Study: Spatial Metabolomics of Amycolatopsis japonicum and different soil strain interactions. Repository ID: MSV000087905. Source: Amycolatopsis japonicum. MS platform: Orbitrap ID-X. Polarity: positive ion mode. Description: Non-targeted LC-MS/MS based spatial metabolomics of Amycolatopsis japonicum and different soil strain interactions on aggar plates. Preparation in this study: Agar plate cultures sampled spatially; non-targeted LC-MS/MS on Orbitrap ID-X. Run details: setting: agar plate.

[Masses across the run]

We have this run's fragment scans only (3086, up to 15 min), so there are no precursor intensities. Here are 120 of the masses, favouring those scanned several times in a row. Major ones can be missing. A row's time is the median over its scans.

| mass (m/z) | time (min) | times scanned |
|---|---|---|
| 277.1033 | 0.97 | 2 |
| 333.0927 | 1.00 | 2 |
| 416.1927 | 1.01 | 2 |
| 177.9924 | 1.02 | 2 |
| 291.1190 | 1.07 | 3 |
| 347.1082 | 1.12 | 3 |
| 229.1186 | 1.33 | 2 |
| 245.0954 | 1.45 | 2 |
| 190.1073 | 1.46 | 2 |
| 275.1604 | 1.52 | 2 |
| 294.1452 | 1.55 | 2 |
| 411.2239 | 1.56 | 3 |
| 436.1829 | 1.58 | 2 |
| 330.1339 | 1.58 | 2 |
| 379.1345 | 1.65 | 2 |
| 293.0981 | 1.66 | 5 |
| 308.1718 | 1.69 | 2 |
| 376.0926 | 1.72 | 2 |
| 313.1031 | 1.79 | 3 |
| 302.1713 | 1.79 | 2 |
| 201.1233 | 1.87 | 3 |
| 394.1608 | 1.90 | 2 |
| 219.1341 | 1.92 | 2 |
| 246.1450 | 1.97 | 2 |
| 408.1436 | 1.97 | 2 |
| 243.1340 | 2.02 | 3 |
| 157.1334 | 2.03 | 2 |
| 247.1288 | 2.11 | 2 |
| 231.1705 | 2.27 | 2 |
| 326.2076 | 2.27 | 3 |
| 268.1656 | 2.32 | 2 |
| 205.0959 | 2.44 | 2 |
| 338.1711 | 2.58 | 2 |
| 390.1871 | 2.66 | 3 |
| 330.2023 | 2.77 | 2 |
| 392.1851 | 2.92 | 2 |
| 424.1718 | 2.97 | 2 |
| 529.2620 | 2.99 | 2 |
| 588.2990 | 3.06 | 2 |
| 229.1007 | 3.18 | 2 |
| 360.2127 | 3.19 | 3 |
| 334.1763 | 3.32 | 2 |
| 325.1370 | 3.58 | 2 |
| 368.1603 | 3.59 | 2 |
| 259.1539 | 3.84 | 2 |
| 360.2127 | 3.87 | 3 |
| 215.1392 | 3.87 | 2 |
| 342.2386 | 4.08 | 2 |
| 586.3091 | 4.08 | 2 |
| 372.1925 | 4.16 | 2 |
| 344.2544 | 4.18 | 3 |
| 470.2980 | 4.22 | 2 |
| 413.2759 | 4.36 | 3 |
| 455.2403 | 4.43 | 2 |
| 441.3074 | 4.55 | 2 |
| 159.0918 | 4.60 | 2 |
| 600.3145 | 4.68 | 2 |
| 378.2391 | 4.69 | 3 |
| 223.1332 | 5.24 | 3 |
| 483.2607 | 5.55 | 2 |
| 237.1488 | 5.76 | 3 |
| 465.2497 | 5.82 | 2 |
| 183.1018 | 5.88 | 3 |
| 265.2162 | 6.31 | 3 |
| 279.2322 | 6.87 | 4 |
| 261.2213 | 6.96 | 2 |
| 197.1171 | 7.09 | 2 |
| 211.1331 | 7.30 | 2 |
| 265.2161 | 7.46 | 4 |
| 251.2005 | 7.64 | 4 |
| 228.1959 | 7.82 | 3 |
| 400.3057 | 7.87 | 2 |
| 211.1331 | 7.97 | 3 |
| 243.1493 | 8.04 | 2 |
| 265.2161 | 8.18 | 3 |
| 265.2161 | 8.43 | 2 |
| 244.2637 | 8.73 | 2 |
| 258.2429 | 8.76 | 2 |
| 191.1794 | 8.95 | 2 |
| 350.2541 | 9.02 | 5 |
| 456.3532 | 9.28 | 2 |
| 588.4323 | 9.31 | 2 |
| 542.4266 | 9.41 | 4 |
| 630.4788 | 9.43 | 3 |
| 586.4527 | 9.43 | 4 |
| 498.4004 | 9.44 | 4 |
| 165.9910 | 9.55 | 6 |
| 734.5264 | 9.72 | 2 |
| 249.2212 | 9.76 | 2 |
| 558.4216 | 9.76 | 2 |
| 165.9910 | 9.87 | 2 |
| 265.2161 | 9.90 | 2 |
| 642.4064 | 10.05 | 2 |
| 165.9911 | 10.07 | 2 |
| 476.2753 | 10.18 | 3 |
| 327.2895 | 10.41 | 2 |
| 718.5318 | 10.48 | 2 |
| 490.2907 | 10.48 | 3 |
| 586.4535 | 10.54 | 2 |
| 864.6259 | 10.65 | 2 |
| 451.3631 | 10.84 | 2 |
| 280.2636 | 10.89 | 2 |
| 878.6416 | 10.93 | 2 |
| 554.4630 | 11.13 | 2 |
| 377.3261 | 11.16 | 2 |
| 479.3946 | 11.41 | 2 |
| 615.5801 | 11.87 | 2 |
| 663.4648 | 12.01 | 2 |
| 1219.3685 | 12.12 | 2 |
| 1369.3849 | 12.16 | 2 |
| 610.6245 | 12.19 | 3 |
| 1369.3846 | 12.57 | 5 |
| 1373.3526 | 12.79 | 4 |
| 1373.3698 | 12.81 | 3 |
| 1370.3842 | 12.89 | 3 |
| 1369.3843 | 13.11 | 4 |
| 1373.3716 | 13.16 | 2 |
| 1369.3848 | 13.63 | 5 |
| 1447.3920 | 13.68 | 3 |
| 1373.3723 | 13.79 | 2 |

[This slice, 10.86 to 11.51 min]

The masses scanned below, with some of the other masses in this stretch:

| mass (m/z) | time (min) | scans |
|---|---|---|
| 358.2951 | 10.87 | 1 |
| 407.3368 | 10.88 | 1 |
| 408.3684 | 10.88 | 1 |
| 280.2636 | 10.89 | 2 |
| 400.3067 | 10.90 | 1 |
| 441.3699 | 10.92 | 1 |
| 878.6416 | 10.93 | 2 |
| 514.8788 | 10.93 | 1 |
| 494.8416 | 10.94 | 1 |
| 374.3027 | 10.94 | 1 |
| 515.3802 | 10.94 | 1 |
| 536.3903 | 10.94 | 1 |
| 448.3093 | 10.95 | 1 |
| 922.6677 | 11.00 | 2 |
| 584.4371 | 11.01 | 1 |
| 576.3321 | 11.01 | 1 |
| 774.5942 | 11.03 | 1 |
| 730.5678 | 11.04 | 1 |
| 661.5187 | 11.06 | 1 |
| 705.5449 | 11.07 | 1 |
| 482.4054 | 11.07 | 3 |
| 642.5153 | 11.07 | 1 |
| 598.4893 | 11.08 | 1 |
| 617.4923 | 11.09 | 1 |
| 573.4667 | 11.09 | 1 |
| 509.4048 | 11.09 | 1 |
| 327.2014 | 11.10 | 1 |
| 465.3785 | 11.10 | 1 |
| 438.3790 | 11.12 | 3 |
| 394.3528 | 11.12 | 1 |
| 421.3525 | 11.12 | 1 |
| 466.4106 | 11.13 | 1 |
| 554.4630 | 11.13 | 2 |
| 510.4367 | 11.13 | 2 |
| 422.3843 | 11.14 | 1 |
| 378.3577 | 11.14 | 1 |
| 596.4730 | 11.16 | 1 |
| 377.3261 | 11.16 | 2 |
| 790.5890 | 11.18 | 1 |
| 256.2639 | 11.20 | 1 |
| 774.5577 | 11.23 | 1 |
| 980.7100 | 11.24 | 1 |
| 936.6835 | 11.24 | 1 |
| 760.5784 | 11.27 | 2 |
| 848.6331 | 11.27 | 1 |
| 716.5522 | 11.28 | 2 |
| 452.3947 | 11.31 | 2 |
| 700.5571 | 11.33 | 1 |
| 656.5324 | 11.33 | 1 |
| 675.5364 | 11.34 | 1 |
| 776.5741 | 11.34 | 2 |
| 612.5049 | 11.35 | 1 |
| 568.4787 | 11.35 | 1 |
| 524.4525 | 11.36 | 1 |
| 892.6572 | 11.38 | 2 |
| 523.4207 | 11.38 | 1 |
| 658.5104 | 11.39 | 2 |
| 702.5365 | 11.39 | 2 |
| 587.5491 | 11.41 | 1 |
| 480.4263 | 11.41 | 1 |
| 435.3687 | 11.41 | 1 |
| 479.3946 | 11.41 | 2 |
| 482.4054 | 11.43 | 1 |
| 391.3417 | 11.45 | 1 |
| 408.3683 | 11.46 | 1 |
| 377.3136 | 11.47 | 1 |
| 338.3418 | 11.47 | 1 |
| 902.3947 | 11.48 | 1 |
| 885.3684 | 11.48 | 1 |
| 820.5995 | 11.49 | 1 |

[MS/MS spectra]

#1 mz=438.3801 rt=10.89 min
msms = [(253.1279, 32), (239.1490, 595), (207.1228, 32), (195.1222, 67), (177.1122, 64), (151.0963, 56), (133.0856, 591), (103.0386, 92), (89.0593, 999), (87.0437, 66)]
Likely formula C23H48O6 ([M+NH4]+, ion C23H52NO6+). Confidence 0.89.
Peaks:
87.0437 C4H7O2+
103.0386 C4H7O3+
151.0963 C6H15O4+
195.1222 C8H19O5+
239.1490 C10H23O6+
Candidates for C23H48O6 [M+NH4]+, with the chance of each:
13% 2-[2-[2-[2-(2-tridecoxyethoxy)ethoxy]ethoxy]ethoxy]ethanol, CCCCCCCCCCCCCOCCOCCOCCOCCOCCO
8% CCCCCCCCCCCC(C)OCCOCCOCCOCCOCCO (in silico)
3% CCCCCCCC(CCCCC)OCCOCCOCCOCCOCCO
76% not listed

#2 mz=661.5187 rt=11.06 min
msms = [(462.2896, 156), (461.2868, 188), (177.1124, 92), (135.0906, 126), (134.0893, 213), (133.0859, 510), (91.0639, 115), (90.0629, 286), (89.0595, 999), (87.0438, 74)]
Best ion formula, uncertain: C32H73N2O11+. Another ion of the same compound would help confirm this. Confidence 0.70.
Peaks:
87.0438 C4H7O2+
89.0595 C4H9O2+
133.0859 C6H13O3+
177.1124 C8H17O4+

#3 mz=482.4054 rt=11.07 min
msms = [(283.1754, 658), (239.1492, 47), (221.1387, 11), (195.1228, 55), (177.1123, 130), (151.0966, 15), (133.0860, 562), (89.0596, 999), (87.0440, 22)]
Likely formula C25H52O7 ([M+NH4]+, ion C25H56NO7+). Confidence 0.89.
Peaks:
195.1228 C8H19O5+
239.1492 C10H23O6+
283.1754 C12H27O7+
Candidates for C25H52O7 [M+NH4]+, with the chance of each:
27% CCCCCCCCCCCCCOCCOCCOCCOCCOCCOCCO
8% CCCCCCCCCCCC(C)OCCOCCOCCOCCOCCOCCO (in silico)
65% not listed

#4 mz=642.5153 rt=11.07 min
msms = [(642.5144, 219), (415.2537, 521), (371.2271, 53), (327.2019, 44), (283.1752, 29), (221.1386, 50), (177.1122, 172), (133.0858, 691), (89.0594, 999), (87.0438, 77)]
Likely formula C33H68O10 ([M+NH4]+, ion C33H72NO10+). Confidence 0.87.
Peaks:
87.0438 C4H7O2+
89.0594 C4H9O2+
133.0858 C6H13O3+
177.1122 C8H17O4+
221.1386 C10H21O5+
327.2019 C14H31O8+
371.2271 C16H35O9+
415.2537 C18H39O10+
642.5144 precursor
Candidates for C33H68O10 [M+NH4]+, with the chance of each:
46% CCCCCCCCCCCCCCCOCCOCCOCCOCCOCCOCCOCCOCCOCCO
3% CCCCCCCCCCCCCC(C)OCCOCCOCCOCCOCCOCCOCCOCCOCCO (in silico)
51% not listed

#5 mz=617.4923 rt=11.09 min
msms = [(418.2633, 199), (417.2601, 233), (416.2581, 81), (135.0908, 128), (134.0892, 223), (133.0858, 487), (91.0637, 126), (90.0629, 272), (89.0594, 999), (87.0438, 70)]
By mass alone: 133.0858 C6H13O3+, 89.0594 C4H9O2+, 87.0438 C4H7O2+.

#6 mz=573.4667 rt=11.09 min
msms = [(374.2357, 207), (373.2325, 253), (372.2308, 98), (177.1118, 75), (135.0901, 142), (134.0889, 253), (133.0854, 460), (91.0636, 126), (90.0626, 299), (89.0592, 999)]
By mass alone: 133.0854 C6H13O3+, 89.0592 C4H9O2+.

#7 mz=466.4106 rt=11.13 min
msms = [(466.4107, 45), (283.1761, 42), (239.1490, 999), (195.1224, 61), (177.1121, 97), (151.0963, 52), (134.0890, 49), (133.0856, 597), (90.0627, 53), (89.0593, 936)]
Likely formula C25H52O6 ([M+NH4]+, ion C25H56NO6+). Confidence 0.89.
Peaks:
151.0963 C6H15O4+
195.1224 C8H19O5+
239.1490 C10H23O6+
466.4107 precursor
Candidates for C25H52O6 [M+NH4]+, with the chance of each:
29% CCCCCCCCCCCCCCCOCCOCCOCCOCCOCCO
6% CCCCCCCCCCCCCC(C)OCCOCCOCCOCCOCCO (in silico)
65% not listed

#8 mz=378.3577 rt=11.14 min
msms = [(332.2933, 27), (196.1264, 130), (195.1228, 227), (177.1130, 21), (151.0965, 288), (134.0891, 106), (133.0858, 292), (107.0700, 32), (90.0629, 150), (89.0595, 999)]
Best ion formula, uncertain: C21H48NO4+. Confidence 0.62.
Peaks:
151.0965 C6H15O4+
Candidates for C21H44O4 [M+NH4]+, with the chance of each:
47% 2-[2-(2-pentadecoxyethoxy)ethoxy]ethanol, CCCCCCCCCCCCCCCOCCOCCOCCO
53% not listed

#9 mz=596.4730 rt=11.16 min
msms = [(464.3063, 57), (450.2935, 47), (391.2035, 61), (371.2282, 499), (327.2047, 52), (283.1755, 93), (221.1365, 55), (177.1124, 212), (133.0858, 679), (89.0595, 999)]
Likely formula C31H62O9 ([M+NH4]+, ion C31H66NO9+). Confidence 0.82. Likely class: Carboxylic acids and derivatives.
Peaks:
283.1755 C12H27O7+
371.2282 C16H35O9+
Candidates for C31H62O9 [M+NH4]+, with the chance of each:
9% CCCCCCCCCCCCCCCOCCOCCOCCOCCOCCOCCOCCOC(C)=O
5% CCCCCCCCCCCCCCCOCCOCCOCCOCCOCCOCCOCCC(=O)OC
86% not listed

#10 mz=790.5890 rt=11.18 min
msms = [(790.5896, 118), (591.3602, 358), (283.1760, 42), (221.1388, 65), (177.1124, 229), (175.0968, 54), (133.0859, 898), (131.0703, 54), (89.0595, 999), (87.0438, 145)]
Likely formula C39H80O14 ([M+NH4]+, ion C39H84NO14+). Confidence 0.77.
Peaks:
87.0438 C4H7O2+
89.0595 C4H9O2+
131.0703 C6H11O3+
133.0859 C6H13O3+
175.0968 C8H15O4+
177.1124 C8H17O4+
221.1388 C10H21O5+
790.5896 precursor

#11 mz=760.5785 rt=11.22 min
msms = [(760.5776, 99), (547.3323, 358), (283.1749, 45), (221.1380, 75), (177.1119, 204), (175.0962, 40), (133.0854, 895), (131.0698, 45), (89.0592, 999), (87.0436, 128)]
Likely formula C38H78O13 ([M+NH4]+, ion C38H82NO13+). Confidence 0.81. Likely class: Organooxygen compounds.
Peaks:
87.0436 C4H7O2+
89.0592 C4H9O2+
131.0698 C6H11O3+
133.0854 C6H13O3+
175.0962 C8H15O4+
177.1119 C8H17O4+
221.1380 C10H21O5+
283.1749 C12H27O7+
547.3323 C24H51O13+
760.5776 precursor
Candidates for C38H78O13 [M+NH4]+, with the chance of each:
36% CCCCCCCCCCCCCCOCCOCCOCCOCCOCCOCCOCCOCCOCCOCCOCCOCCO
3% CCCCCCCCCCCCC(C)OCCOCCOCCOCCOCCOCCOCCOCCOCCOCCOCCOCCO (in silico)
61% not listed

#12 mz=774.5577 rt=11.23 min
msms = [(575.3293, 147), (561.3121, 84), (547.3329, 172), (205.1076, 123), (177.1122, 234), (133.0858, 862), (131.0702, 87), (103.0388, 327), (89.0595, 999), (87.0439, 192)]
Best ion formula, uncertain: C38H80NO14+. Confidence 0.68.
Peaks:
87.0439 C4H7O2+
89.0595 C4H9O2+
103.0388 C4H7O3+
131.0702 C6H11O3+
133.0858 C6H13O3+
177.1122 C8H17O4+
205.1076 C9H17O5+
547.3329 C24H51O13+
561.3121 C24H49O14+
Candidates for C38H76O14 [M+NH4]+, with the chance of each:
12% CCCCCCCCCCCCCCOCCOCCOCCOCCOCCOCCOCCOCCOCCOCCOCCOCC(=O)O
5% CCCCCCCCCCCCCOCCOCCOCCOCCOCCOCCOCCOCCOCCOCCOCCOCC(=O)OC
5% CCCCCCCCCCCCCCOC(=O)COCCOCCOCCOCCOCCOCCOCCOCCOCCOCCOCCO (in silico)
4% CCCCCCCCCCOCCOCCOCCOCCOCCOCCOCCOCCOCCOCCOCCOCC(=O)OC(C)(C)C
74% not listed

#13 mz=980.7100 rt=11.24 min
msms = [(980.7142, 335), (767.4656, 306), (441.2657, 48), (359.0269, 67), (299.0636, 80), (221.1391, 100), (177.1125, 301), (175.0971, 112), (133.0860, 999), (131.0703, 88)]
Likely formula C48H98O18 ([M+NH4]+, ion C48H102NO18+). Confidence 0.77.
Peaks:
131.0703 C6H11O3+
133.0860 C6H13O3+
175.0971 C8H15O4+
177.1125 C8H17O4+
980.7142 precursor
Candidates for C48H98O18 [M+NH4]+, with the chance of each:
48% CCCCCCCCCCCCCCOCCOCCOCCOCCOCCOCCOCCOCCOCCOCCOCCOCCOCCOCCOCCOCCOCCO
52% not listed

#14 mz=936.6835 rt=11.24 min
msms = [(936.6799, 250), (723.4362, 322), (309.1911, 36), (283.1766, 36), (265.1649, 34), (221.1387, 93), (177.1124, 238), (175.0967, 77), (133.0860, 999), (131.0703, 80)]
Best ion formula, uncertain: C46H98NO17+. Confidence 0.58.
Peaks:
131.0703 C6H11O3+
133.0860 C6H13O3+
175.0967 C8H15O4+
177.1124 C8H17O4+
221.1387 C10H21O5+
723.4362 C32H67O17+
936.6799 precursor
Candidates for C46H94O17 [M+NH4]+, with the chance of each:
45% CCCCCCCCCCCCCCOCCOCCOCCOCCOCCOCCOCCOCCOCCOCCOCCOCCOCCOCCOCCOCCO
55% not listed

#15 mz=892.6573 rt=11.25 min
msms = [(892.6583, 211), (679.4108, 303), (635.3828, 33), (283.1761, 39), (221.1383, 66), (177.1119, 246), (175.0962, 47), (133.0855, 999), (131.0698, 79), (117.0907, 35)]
Best ion formula, uncertain: C44H94NO16+. Confidence 0.57.
Peaks:
131.0698 C6H11O3+
133.0855 C6H13O3+
175.0962 C8H15O4+
177.1119 C8H17O4+
221.1383 C10H21O5+
679.4108 C30H63O16+
892.6583 precursor
Candidates for C44H90O16 [M+NH4]+, with the chance of each:
26% CCCCCCCCCCCCCCOCCOCCOCCOCCOCCOCCOCCOCCOCCOCCOCCOCCOCCOCCOCCO
74% not listed

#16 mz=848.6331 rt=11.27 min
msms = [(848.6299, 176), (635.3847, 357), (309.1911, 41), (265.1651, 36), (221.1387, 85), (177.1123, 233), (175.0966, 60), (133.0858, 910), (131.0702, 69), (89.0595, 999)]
Best ion formula, uncertain: C42H90NO15+. Confidence 0.58.
Peaks:
89.0595 C4H9O2+
131.0702 C6H11O3+
133.0858 C6H13O3+
175.0966 C8H15O4+
177.1123 C8H17O4+
221.1387 C10H21O5+
309.1911 C14H29O7+
635.3847 C28H59O15+
848.6299 precursor
Candidates for C42H86O15 [M+NH4]+, with the chance of each:
46% CCCCCCCCCCCCCCOCCOCCOCCOCCOCCOCCOCCOCCOCCOCCOCCOCCOCCOCCO
54% not listed

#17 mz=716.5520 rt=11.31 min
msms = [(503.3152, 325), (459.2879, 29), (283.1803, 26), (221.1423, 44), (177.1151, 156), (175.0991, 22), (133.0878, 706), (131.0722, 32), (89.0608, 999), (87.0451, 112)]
Best ion formula, uncertain: C36H78NO12+. This scan alone may not settle the call.

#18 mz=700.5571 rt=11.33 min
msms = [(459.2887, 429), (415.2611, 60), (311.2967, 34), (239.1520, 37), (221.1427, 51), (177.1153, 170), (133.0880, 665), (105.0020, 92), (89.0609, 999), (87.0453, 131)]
Best ion formula, uncertain: C36H78NO11+.

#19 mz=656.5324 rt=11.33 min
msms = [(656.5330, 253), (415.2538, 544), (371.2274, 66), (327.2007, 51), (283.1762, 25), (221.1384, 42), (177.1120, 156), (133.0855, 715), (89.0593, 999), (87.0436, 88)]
Likely formula C34H70O10 ([M+NH4]+, ion C34H74NO10+). Confidence 0.81.
Peaks:
87.0436 C4H7O2+
327.2007 C14H31O8+
371.2274 C16H35O9+
415.2538 C18H39O10+
656.5330 precursor
Candidates for C34H70O10 [M+NH4]+, with the chance of each:
42% CCCCCCCCCCCCCCCCOCCOCCOCCOCCOCCOCCOCCOCCOCCO
58% not listed

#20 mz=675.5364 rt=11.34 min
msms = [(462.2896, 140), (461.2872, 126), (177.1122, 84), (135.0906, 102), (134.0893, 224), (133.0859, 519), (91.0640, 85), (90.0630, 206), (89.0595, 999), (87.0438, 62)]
Best ion formula, uncertain: C33H75N2O11+. Another ion of the same compound would help confirm this. Confidence 0.59.
Peaks:
87.0438 C4H7O2+
89.0595 C4H9O2+
133.0859 C6H13O3+
177.1122 C8H17O4+

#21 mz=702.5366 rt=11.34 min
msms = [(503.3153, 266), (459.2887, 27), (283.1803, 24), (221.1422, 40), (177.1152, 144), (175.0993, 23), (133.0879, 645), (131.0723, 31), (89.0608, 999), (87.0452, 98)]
Best ion formula, uncertain: C35H76NO12+.

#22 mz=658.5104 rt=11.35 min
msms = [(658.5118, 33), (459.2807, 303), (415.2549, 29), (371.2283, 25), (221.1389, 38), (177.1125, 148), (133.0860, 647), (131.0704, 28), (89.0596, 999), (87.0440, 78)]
Likely formula C33H68O11 ([M+NH4]+, ion C33H72NO11+). Confidence 0.78.
Peaks:
87.0440 C4H7O2+
89.0596 C4H9O2+
133.0860 C6H13O3+
177.1125 C8H17O4+
459.2807 C20H43O11+
658.5118 precursor
Candidates for C33H68O11 [M+NH4]+, with the chance of each:
23% C13-Alcohol-10-ethoxylate, CCCCCCCCCCCCCOCCOCCOCCOCCOCCOCCOCCOCCOCCOCCO
20% CCCCCCCCCCCC(C)OCCOCCOCCOCCOCCOCCOCCOCCOCCOCCO
5% CC(C)CCCCCCCCCCOCCOCCOCCOCCOCCOCCOCCOCCOCCOCCO
52% not listed

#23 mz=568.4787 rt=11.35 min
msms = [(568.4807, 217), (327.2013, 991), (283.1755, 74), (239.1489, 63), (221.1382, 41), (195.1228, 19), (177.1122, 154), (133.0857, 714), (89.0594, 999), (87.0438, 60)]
Tentatively CCCCCCCCCCCCCCCCOCCOCCOCCOCCOCCOCCOCCO or a related isomer (C30H62O8, [M+NH4]+). Confidence 0.66.
Peaks:
87.0438 C4H7O2+
239.1489 C10H23O6+
283.1755 C12H27O7+
327.2013 C14H31O8+
568.4807 precursor

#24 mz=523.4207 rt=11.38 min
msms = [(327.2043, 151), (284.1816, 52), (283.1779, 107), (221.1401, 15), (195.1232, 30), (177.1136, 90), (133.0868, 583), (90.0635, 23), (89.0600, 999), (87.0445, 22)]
Likely formula C28H58O8 ([M+H]+, ion C28H59O8+). Confidence 0.92. Likely class: Organooxygen compounds. This scan alone may not settle the call.
Candidates for C28H58O8 [M+H]+, with the chance of each:
43% CCCCCCCCCCCCCCOCCOCCOCCOCCOCCOCCOCCO
57% not listed

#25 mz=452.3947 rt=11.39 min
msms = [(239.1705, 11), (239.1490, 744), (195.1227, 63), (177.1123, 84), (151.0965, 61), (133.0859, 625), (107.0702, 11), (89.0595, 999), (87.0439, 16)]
[M+NH4]+ of C24H50O6; probably CCCCCCCCCCCCCCOCCOCCOCCOCCOCCO or a near isomer. Confidence 0.75.
Peaks:
151.0965 C6H15O4+
195.1227 C8H19O5+
239.1490 C10H23O6+

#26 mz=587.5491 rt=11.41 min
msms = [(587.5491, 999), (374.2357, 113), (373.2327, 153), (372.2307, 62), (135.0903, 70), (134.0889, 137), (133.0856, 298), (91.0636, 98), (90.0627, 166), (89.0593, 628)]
Tentatively N-[2-(hexadecanoylamino)ethyl]octadecanamide, CCCCCCCCCCCCCCCCCC(=O)NCCNC(=O)CCCCCCCCCCCCCCC or a related isomer (C36H72N2O2, [M+Na]+). Another ion of the same compound would help confirm this. Confidence 0.68.

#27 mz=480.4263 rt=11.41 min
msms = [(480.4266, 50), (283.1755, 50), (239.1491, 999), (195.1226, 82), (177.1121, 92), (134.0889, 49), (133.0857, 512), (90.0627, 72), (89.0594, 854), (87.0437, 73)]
Tentatively 2-[2-[2-[2-(2-hexadecoxyethoxy)ethoxy]ethoxy]ethoxy]ethanol, CCCCCCCCCCCCCCCCOCCOCCOCCOCCOCCO or a related isomer (C26H54O6, [M+NH4]+). Confidence 0.55.
Peaks:
87.0437 C4H7O2+
195.1226 C8H19O5+
239.1491 C10H23O6+
480.4266 precursor

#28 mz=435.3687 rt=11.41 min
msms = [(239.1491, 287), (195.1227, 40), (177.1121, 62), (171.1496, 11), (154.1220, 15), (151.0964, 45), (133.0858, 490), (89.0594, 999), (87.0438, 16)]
Tentatively CCCCCCCCCCCCCCOCCOCCOCCOCCOCCO or a related isomer (C24H50O6, [M+H]+). Confidence 0.53.
Peaks:
151.0964 C6H15O4+
239.1491 C10H23O6+

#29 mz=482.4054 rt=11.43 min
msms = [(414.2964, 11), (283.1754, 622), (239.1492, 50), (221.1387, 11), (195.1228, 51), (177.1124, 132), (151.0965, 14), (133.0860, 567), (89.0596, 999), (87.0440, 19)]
Likely formula C25H52O7 ([M+NH4]+, ion C25H56NO7+). Confidence 0.89. Likely class: Organooxygen compounds.
Peaks:
195.1228 C8H19O5+
239.1492 C10H23O6+
283.1754 C12H27O7+
Candidates for C25H52O7 [M+NH4]+, with the chance of each:
27% CCCCCCCCCCCCCOCCOCCOCCOCCOCCOCCO
8% CCCCCCCCCCCC(C)OCCOCCOCCOCCOCCOCCO (in silico)
65% not listed

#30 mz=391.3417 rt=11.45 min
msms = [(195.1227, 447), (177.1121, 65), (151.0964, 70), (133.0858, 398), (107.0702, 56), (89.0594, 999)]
[M+H]+ of C22H46O5; probably 2-[2-[2-(2-tetradecoxyethoxy)ethoxy]ethoxy]ethanol, CCCCCCCCCCCCCCOCCOCCOCCOCCO or a near isomer. Confidence 0.72.
Peaks:
107.0702 C4H11O3+
151.0964 C6H15O4+
195.1227 C8H19O5+

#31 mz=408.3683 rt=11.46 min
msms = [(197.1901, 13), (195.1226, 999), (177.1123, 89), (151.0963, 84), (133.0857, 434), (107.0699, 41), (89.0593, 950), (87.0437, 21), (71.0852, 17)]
Comes out with scan 30, and the two masses fit one molecule, C22H46O5, as [M+H]+ there and [M+NH4]+ here. Tentatively 2-[2-[2-(2-tetradecoxyethoxy)ethoxy]ethoxy]ethanol, CCCCCCCCCCCCCCOCCOCCOCCOCCO or a related isomer (C22H46O5, [M+NH4]+). Confidence 0.65.
Peaks:
107.0699 C4H11O3+
151.0963 C6H15O4+
195.1226 C8H19O5+

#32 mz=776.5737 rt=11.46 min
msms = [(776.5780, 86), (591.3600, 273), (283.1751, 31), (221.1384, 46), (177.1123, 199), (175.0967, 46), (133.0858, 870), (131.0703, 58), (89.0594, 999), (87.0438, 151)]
Best ion formula, uncertain: C38H82NO14+. Confidence 0.50. Likely class: Organooxygen compounds.
Peaks:
87.0438 C4H7O2+
89.0594 C4H9O2+
131.0703 C6H11O3+
133.0858 C6H13O3+
175.0967 C8H15O4+
177.1123 C8H17O4+
221.1384 C10H21O5+
776.5780 precursor
Candidates for C38H78O14 [M+NH4]+, with the chance of each:
42% CCCCCCCCCCCCOCCOCCOCCOCCOCCOCCOCCOCCOCCOCCOCCOCCOCCO
58% not listed

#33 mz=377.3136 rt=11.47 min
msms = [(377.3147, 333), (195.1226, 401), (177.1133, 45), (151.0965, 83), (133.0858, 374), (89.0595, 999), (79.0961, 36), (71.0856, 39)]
By mass alone: 151.0965 C6H15O4+, 133.0858 C6H13O3+, 89.0595 C4H9O2+.

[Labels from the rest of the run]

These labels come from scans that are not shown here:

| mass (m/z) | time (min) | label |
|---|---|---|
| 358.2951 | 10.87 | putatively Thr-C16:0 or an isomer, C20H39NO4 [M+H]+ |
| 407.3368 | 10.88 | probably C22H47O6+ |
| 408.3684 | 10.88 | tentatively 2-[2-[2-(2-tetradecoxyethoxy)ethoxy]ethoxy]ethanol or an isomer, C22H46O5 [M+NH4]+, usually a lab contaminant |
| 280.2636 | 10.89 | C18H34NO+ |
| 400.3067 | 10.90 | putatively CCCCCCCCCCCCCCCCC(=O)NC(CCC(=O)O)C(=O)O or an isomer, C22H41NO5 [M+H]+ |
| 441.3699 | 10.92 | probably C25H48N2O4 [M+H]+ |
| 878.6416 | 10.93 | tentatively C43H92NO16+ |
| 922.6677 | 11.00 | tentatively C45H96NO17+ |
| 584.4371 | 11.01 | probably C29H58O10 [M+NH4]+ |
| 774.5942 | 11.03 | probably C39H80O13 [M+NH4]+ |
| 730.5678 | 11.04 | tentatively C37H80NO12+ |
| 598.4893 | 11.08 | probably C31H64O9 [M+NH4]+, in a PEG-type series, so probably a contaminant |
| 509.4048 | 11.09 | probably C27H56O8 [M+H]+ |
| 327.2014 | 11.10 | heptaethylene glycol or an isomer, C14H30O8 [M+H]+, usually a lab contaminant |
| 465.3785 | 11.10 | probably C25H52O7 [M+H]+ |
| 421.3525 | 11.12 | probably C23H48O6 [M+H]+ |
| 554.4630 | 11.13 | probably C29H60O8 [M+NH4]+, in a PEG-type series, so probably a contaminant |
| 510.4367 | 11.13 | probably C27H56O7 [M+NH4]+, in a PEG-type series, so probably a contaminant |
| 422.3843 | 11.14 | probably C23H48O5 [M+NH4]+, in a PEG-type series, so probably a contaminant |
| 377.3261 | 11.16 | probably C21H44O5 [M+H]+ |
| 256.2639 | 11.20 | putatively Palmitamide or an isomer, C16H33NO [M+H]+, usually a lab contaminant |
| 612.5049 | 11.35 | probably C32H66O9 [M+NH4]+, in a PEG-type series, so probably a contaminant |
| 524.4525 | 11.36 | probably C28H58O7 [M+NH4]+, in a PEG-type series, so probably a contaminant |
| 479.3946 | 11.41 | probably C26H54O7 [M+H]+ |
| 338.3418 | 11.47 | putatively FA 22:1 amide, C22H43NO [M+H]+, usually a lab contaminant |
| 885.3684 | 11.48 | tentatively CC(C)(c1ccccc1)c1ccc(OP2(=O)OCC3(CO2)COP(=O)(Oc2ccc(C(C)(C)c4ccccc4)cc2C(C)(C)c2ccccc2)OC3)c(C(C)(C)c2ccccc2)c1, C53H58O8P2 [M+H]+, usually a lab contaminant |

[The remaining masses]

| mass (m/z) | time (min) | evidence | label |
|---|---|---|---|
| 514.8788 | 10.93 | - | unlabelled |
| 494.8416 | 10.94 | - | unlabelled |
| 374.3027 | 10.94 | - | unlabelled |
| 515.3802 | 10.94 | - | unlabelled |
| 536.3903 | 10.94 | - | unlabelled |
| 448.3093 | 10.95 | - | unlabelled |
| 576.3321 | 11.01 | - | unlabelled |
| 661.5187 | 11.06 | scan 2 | tentatively C32H73N2O11+ |
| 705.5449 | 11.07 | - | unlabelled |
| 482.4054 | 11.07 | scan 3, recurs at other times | probably C25H52O7 [M+NH4]+ (perhaps background, or a peak's tail) |
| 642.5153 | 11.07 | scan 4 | probably C33H68O10 [M+NH4]+, in a PEG-type series, so probably a contaminant |
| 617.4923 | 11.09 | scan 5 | unlabelled |
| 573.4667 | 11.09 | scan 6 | unlabelled |
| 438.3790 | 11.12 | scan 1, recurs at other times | probably C23H48O6 [M+NH4]+ (perhaps background, or a peak's tail) |
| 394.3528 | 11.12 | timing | probably [M+NH4]+ of the molecule that gives 377.3261 (C21H44O5) |
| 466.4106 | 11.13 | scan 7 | probably C25H52O6 [M+NH4]+, in a PEG-type series, so probably a contaminant |
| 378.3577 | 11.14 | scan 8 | tentatively C21H48NO4+, in a PEG-type series, so probably a contaminant |
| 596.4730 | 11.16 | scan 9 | probably C31H62O9 [M+NH4]+ |
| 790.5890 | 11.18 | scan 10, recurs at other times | probably C39H80O14 [M+NH4]+ (perhaps background, or a peak's tail) |
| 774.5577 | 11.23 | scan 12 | tentatively C38H80NO14+ |
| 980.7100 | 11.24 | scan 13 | probably C48H98O18 [M+NH4]+ |
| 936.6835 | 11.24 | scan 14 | tentatively C46H98NO17+ |
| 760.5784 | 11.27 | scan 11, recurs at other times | probably C38H78O13 [M+NH4]+ (perhaps background, or a peak's tail) |
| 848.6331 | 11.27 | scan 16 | tentatively C42H90NO15+ |
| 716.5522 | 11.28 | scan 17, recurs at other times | tentatively C36H78NO12+ (perhaps background, or a peak's tail) |
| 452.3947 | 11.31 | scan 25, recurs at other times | likely CCCCCCCCCCCCCCOCCOCCOCCOCCOCCO or an isomer, C24H50O6 [M+NH4]+, usually a lab contaminant (perhaps background, or a peak's tail) |
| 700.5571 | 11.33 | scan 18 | tentatively C36H78NO11+, in a PEG-type series, so probably a contaminant |
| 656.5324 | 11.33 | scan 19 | probably C34H70O10 [M+NH4]+, in a PEG-type series, so probably a contaminant |
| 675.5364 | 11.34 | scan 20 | tentatively C33H75N2O11+ |
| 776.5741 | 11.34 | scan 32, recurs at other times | tentatively C38H82NO14+ (perhaps background, or a peak's tail) |
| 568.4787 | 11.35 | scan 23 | tentatively CCCCCCCCCCCCCCCCOCCOCCOCCOCCOCCOCCOCCO or an isomer, C30H62O8 [M+NH4]+, usually a lab contaminant |
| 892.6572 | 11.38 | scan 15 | tentatively C44H94NO16+ |
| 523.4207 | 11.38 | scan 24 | probably C28H58O8 [M+H]+ |
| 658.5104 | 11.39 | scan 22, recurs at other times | probably C33H68O11 [M+NH4]+ (perhaps background, or a peak's tail) |
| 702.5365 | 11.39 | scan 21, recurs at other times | tentatively C35H76NO12+ (perhaps background, or a peak's tail) |
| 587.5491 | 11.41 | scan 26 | tentatively N-[2-(hexadecanoylamino)ethyl]octadecanamide or an isomer, C36H72N2O2 [M+Na]+, usually a lab contaminant |
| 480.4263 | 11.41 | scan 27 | tentatively 2-[2-[2-[2-(2-hexadecoxyethoxy)ethoxy]ethoxy]ethoxy]ethanol or an isomer, C26H54O6 [M+NH4]+, usually a lab contaminant |
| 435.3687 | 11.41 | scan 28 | tentatively CCCCCCCCCCCCCCOCCOCCOCCOCCOCCO or an isomer, C24H50O6 [M+H]+, usually a lab contaminant |
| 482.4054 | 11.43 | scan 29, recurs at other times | probably C25H52O7 [M+NH4]+ (perhaps background, or a peak's tail) |
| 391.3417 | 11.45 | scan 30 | likely 2-[2-[2-(2-tetradecoxyethoxy)ethoxy]ethoxy]ethanol or an isomer, C22H46O5 [M+H]+, usually a lab contaminant |
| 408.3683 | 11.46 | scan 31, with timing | probably [M+NH4]+ of the molecule that gives 391.3417 (C22H46O5), usually a lab contaminant |
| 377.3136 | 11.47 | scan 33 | unlabelled |
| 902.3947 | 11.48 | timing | probably [M+NH4]+ of the molecule that gives 885.3684 (C53H58O8P2), usually a lab contaminant |
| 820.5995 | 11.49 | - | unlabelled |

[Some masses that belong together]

- At 11.16 min, 2 masses probably come from one molecule, C21H44O5: 377.3261 [M+H]+ and 394.3528 [M+NH4]+.
- At 11.45 min, 2 masses probably come from one molecule, likely 2-[2-[2-(2-tetradecoxyethoxy)ethoxy]ethoxy]ethanol or an isomer (C22H46O5), usually a lab contaminant: 391.3417 [M+H]+ and 408.3683 [M+NH4]+.
- At 11.48 min, 2 masses probably come from one molecule, tentatively CC(C)(c1ccccc1)c1ccc(OP2(=O)OCC3(CO2)COP(=O)(Oc2ccc(C(C)(C)c4ccccc4)cc2C(C)(C)c2ccccc2)OC3)c(C(C)(C)c2ccccc2)c1 (C53H58O8P2), usually a lab contaminant: 885.3684 [M+H]+ and 902.3947 [M+NH4]+.